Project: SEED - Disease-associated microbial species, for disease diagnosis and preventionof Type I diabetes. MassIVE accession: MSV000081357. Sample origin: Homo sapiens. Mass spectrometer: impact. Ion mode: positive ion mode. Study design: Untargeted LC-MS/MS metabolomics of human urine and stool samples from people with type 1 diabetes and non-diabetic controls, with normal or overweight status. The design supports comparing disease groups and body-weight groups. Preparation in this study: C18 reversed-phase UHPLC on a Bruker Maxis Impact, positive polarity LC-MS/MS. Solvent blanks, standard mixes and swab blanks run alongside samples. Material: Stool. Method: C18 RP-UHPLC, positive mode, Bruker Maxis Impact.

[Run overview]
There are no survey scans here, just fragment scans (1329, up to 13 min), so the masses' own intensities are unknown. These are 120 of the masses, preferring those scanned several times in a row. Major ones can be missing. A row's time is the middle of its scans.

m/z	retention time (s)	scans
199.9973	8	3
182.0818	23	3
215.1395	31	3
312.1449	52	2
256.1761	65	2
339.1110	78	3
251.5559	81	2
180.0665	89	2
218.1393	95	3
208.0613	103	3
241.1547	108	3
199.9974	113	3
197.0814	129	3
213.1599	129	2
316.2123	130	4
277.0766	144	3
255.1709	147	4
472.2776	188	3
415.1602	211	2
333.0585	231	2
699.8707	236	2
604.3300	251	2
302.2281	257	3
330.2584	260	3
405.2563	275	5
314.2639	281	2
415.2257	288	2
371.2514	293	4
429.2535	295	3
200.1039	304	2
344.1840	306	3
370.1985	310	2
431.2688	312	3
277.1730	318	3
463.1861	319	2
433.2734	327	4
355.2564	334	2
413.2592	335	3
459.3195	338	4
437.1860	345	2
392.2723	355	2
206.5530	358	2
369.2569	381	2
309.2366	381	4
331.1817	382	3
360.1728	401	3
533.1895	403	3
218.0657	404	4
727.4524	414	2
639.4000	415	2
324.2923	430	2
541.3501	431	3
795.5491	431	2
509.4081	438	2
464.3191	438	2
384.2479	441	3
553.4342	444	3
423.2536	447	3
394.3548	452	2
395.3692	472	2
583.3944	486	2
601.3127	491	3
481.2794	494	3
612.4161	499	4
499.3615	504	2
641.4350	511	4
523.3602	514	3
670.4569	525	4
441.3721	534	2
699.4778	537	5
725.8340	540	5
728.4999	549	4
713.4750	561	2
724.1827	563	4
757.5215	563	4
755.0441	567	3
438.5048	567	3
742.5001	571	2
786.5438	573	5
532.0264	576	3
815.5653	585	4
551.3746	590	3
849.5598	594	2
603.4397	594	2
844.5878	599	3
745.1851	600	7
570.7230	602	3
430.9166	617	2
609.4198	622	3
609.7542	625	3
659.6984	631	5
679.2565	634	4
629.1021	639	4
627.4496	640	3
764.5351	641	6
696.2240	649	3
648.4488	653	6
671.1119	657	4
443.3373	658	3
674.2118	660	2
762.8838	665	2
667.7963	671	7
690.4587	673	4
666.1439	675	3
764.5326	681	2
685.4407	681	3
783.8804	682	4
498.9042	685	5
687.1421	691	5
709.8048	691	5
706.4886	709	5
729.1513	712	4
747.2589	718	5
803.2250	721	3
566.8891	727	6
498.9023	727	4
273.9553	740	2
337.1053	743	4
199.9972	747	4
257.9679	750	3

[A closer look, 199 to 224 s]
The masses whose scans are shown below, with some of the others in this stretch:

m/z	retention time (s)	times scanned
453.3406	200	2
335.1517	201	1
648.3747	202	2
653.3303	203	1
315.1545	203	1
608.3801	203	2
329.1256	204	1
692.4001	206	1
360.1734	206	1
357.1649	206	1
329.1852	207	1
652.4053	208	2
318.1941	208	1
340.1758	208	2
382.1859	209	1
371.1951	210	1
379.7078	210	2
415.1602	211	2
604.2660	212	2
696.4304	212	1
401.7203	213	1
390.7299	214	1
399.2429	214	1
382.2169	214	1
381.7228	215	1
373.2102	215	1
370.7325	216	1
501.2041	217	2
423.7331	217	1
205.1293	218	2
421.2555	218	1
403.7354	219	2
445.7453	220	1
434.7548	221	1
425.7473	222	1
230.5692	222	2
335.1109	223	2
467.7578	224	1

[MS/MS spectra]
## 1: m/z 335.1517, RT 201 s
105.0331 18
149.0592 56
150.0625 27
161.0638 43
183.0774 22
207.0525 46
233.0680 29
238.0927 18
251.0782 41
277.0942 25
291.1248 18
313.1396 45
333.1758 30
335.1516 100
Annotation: Likely calcium adduct ion: CaC15H25N3O3+.

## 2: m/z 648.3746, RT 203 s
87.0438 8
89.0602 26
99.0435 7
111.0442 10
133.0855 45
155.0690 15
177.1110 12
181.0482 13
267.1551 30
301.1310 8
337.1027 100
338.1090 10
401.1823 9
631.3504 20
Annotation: Tentative composition C28H58NO15+. This scan alone may not settle the call.

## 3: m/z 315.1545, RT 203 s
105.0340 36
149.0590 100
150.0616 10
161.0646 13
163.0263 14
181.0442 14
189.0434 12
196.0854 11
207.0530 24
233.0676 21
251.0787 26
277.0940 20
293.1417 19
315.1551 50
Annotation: Tentative composition C17H24NaO4+.

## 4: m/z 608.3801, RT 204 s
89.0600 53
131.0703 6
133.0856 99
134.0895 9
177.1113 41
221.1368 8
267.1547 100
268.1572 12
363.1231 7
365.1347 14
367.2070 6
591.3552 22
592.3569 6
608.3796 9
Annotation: Composition C26H58NO14+; not identified further.
Annotated peaks:
591.3552 C26H55O14+
365.1347 C11H25O13+
177.1113 C8H17O4+
133.0856 C6H13O3+
131.0703 C6H11O3+
89.0600 C4H9O2+

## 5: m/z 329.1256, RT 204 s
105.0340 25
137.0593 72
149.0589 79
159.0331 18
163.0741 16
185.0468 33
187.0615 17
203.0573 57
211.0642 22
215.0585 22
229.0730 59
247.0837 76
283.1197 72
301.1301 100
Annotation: Reads as metal adduct ion. This scan alone may not settle the call.

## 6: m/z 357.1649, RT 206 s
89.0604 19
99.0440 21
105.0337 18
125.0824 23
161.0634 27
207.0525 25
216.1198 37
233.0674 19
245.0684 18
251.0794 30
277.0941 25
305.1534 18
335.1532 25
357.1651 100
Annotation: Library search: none. Formula: undetermined. Low-mass fragments fit 89.0604 C4H9O2+. Possible markers: 89.0604 (polyethylene glycol unit).

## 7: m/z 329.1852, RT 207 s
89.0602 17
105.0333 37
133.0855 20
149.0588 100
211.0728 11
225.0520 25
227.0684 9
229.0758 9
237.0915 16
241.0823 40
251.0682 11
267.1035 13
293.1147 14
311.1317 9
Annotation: Tentative composition C19H25N2O3+.
Annotated peaks:
237.0915 C16H13O2+
149.0588 C9H9O2+
105.0333 C7H5O+

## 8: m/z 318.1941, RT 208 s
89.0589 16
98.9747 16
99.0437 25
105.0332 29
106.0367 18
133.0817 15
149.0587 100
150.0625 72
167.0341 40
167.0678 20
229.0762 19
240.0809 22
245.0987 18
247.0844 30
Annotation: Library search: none. Formula: undetermined. Low-mass fragments fit 89.0589 C4H9O2+. Possible markers: 89.0589 (polyethylene glycol unit).

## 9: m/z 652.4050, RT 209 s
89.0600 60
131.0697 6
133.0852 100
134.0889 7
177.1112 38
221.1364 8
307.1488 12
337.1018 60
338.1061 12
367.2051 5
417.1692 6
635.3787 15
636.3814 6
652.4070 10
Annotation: Tentatively HO-PEG14-OH, OCCOCCOCCOCCOCCOCCOCCOCCOCCOCCOCCOCCOCCOCCO (C28H58O15, [M+NH4]+). This scan alone may not settle the call.
Chance of each structure for C28H58O15 [M+NH4]+:
HO-PEG14-OH, OCCOCCOCCOCCOCCOCCOCCOCCOCCOCCOCCOCCOCCOCCO 0.57
other 0.43
Annotated peaks:
652.4070 C28H62NO15+ precursor
307.1488 C24H19+
177.1112 C8H17O4+
133.0852 C6H13O3+
131.0697 C6H11O3+
89.0600 C4H9O2+

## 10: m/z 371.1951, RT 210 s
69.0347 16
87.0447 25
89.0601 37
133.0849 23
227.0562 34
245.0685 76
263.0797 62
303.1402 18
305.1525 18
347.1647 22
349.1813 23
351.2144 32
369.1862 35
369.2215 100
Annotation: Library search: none. Formula: undetermined. Low-mass fragments fit 89.0601 C4H9O2+, 87.0447 C4H7O2+. Possible markers: 89.0601 (polyethylene glycol unit).

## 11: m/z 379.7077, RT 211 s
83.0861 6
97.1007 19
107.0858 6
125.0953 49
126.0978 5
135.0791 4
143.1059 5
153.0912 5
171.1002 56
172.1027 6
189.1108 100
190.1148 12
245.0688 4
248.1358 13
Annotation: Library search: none. Formula: undetermined. Low-mass fragments fit 97.1007 C7H13+, 83.0861 C6H11+.

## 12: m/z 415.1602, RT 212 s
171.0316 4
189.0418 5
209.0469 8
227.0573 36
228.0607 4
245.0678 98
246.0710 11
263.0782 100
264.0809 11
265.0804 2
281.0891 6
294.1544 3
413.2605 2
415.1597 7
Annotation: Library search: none. Candidate ion formulas, none certain: C20H23N4O6+ 0.09.

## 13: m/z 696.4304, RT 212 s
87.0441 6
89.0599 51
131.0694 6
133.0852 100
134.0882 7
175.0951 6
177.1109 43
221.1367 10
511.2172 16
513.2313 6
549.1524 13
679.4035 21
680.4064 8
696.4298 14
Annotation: Tentatively HO-PEG15-OH, OCCOCCOCCOCCOCCOCCOCCOCCOCCOCCOCCOCCOCCOCCOCCO or a related isomer (C30H62O16, [M+NH4]+). This scan alone may not settle the call.
Chance of each structure for C30H62O16 [M+NH4]+:
HO-PEG15-OH, OCCOCCOCCOCCOCCOCCOCCOCCOCCOCCOCCOCCOCCOCCOCCO 0.31
other 0.69
Annotated peaks:
133.0852 C6H13O3+
131.0694 C6H11O3+
89.0599 C4H9O2+
87.0441 C4H7O2+

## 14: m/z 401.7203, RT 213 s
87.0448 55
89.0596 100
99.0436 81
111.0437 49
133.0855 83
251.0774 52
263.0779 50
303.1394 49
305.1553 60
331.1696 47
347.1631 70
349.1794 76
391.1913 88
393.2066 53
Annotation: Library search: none. Formula: undetermined. Low-mass fragments fit 89.0596 C4H9O2+, 87.0448 C4H7O2+. Possible markers: 89.0596 (polyethylene glycol unit).

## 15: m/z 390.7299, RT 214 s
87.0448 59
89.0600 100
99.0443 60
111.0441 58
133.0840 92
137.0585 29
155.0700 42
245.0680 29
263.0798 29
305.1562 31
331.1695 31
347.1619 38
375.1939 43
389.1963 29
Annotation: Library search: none. Formula: undetermined. Low-mass fragments fit 89.0600 C4H9O2+, 87.0448 C4H7O2+. Possible markers: 89.0600 (polyethylene glycol unit).

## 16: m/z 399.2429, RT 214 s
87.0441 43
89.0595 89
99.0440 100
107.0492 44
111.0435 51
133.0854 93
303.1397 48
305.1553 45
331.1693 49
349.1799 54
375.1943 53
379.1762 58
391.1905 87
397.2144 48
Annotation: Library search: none. Formula: undetermined. Low-mass fragments fit 89.0595 C4H9O2+, 87.0441 C4H7O2+. Possible markers: 89.0595 (polyethylene glycol unit).

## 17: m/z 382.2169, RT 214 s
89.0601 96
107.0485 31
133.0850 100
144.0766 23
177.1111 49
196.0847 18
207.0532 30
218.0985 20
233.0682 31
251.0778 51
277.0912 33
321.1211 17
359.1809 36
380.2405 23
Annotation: Tentative composition C18H33NNaO6+. This ion alone may not settle the call.
Annotated peaks:
218.0985 C7H17NNaO5+
196.0847 C6H14NO6+
177.1111 C8H17O4+
133.0850 C6H13O3+
89.0601 C4H9O2+

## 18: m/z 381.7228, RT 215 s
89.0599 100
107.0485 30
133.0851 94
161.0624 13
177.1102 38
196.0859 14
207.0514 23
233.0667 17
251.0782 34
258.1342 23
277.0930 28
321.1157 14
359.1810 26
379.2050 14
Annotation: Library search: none. Formula: undetermined. Low-mass fragments fit 89.0599 C4H9O2+. Possible markers: 89.0599 (polyethylene glycol unit).

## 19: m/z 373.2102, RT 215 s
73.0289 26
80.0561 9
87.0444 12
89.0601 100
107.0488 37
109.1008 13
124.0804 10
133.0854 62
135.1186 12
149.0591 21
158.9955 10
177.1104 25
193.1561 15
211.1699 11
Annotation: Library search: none. Formula: undetermined. Low-mass fragments fit 135.1186 C10H15+, 89.0601 C4H9O2+, 87.0444 C4H7O2+, 73.0289 C3H5O2+. Possible markers: 89.0601 (polyethylene glycol unit).

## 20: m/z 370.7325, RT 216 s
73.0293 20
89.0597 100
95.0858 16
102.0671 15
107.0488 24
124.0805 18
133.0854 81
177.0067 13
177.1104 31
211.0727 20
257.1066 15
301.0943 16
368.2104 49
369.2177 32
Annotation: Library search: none. Formula: undetermined. Low-mass fragments fit 89.0597 C4H9O2+, 73.0293 C3H5O2+. Possible markers: 89.0597 (polyethylene glycol unit).

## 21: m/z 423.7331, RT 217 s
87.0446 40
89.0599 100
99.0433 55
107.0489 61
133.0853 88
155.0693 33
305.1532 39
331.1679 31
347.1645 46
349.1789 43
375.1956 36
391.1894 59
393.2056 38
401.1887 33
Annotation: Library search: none. Formula: undetermined. Low-mass fragments fit 89.0599 C4H9O2+, 87.0446 C4H7O2+. Possible markers: 89.0599 (polyethylene glycol unit).

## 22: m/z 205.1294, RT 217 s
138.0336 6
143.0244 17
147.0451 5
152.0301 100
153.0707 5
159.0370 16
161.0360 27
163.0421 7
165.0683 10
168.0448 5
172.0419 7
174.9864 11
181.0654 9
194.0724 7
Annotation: Tentative composition C10H18N2NaO+. This ion alone may not settle the call. Some main peaks are unassigned, so the spectrum may be mixed.

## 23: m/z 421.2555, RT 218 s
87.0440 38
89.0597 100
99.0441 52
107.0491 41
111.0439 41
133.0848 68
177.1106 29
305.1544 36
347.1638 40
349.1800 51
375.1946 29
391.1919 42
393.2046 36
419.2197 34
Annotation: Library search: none. Formula: undetermined. Low-mass fragments fit 89.0597 C4H9O2+, 87.0440 C4H7O2+. Possible markers: 89.0597 (polyethylene glycol unit).

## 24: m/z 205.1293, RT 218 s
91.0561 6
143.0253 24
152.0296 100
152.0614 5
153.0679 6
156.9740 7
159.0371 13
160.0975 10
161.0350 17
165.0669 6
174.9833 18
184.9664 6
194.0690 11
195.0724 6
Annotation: Tentative composition C10H18N2NaO+. This ion alone may not settle the call. Some main peaks are unassigned, so the spectrum may be mixed.

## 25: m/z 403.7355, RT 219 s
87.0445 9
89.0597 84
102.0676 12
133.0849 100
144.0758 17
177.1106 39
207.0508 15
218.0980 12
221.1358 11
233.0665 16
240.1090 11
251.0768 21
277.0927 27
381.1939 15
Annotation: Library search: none. Formula: undetermined. Low-mass fragments fit 144.0758 C5H10N3O2+, 89.0597 C4H9O2+, 87.0445 C4H7O2+. Possible markers: 89.0597 (polyethylene glycol unit).

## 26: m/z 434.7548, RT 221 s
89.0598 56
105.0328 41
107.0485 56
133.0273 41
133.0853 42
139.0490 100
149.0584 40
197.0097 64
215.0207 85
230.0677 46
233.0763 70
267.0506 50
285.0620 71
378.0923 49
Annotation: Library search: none. Formula: undetermined. Low-mass fragments fit 89.0598 C4H9O2+. Possible markers: 89.0598 (polyethylene glycol unit).

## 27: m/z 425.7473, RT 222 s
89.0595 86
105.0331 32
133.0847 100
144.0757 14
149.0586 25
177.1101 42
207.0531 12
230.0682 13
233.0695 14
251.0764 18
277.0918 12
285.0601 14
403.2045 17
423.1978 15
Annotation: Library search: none. Formula: undetermined. Low-mass fragments fit 144.0757 C5H10N3O2+, 89.0595 C4H9O2+. Possible markers: 89.0595 (polyethylene glycol unit).

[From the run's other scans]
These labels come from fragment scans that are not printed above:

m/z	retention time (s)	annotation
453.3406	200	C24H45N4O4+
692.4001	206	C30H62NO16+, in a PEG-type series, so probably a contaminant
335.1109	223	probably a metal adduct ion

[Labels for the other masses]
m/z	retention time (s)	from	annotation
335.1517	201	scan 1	probably a calcium adduct ion
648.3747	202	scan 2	tentatively C28H58NO15+, in a PEG-type series, so probably a contaminant
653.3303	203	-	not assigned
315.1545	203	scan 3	tentatively C17H24NaO4+
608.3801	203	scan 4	C26H58NO14+, in a PEG-type series, so probably a contaminant
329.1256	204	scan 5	probably a metal adduct ion
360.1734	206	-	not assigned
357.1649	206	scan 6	not assigned
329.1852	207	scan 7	tentatively C19H25N2O3+
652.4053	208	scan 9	tentatively HO-PEG14-OH, C28H58O15 [M+NH4]+, usually a lab contaminant
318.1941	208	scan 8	not assigned
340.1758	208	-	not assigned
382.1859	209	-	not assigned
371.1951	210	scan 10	not assigned
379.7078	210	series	likely an ethoxylated polymer, in a series with steps of C2H4O
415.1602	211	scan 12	not assigned
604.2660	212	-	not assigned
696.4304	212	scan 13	tentatively HO-PEG15-OH or an isomer, C30H62O16 [M+NH4]+, usually a lab contaminant
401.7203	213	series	likely an ethoxylated polymer, in a series with steps of C2H4O
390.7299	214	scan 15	not assigned
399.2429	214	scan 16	not assigned
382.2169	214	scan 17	tentatively C18H33NNaO6+
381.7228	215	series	likely an ethoxylated polymer, in a series with steps of C2H4O
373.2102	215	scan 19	not assigned
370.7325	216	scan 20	not assigned
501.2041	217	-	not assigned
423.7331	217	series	likely an ethoxylated polymer, in a series with steps of C2H4O
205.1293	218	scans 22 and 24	tentatively C10H18N2NaO+ (the spectrum may be mixed)
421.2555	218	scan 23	not assigned
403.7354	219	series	likely an ethoxylated polymer, in a series with steps of C2H4O
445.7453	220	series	likely an ethoxylated polymer, in a series with steps of C2H4O
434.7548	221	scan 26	not assigned
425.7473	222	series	likely an ethoxylated polymer, in a series with steps of C2H4O
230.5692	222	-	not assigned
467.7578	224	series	likely an ethoxylated polymer, in a series with steps of C2H4O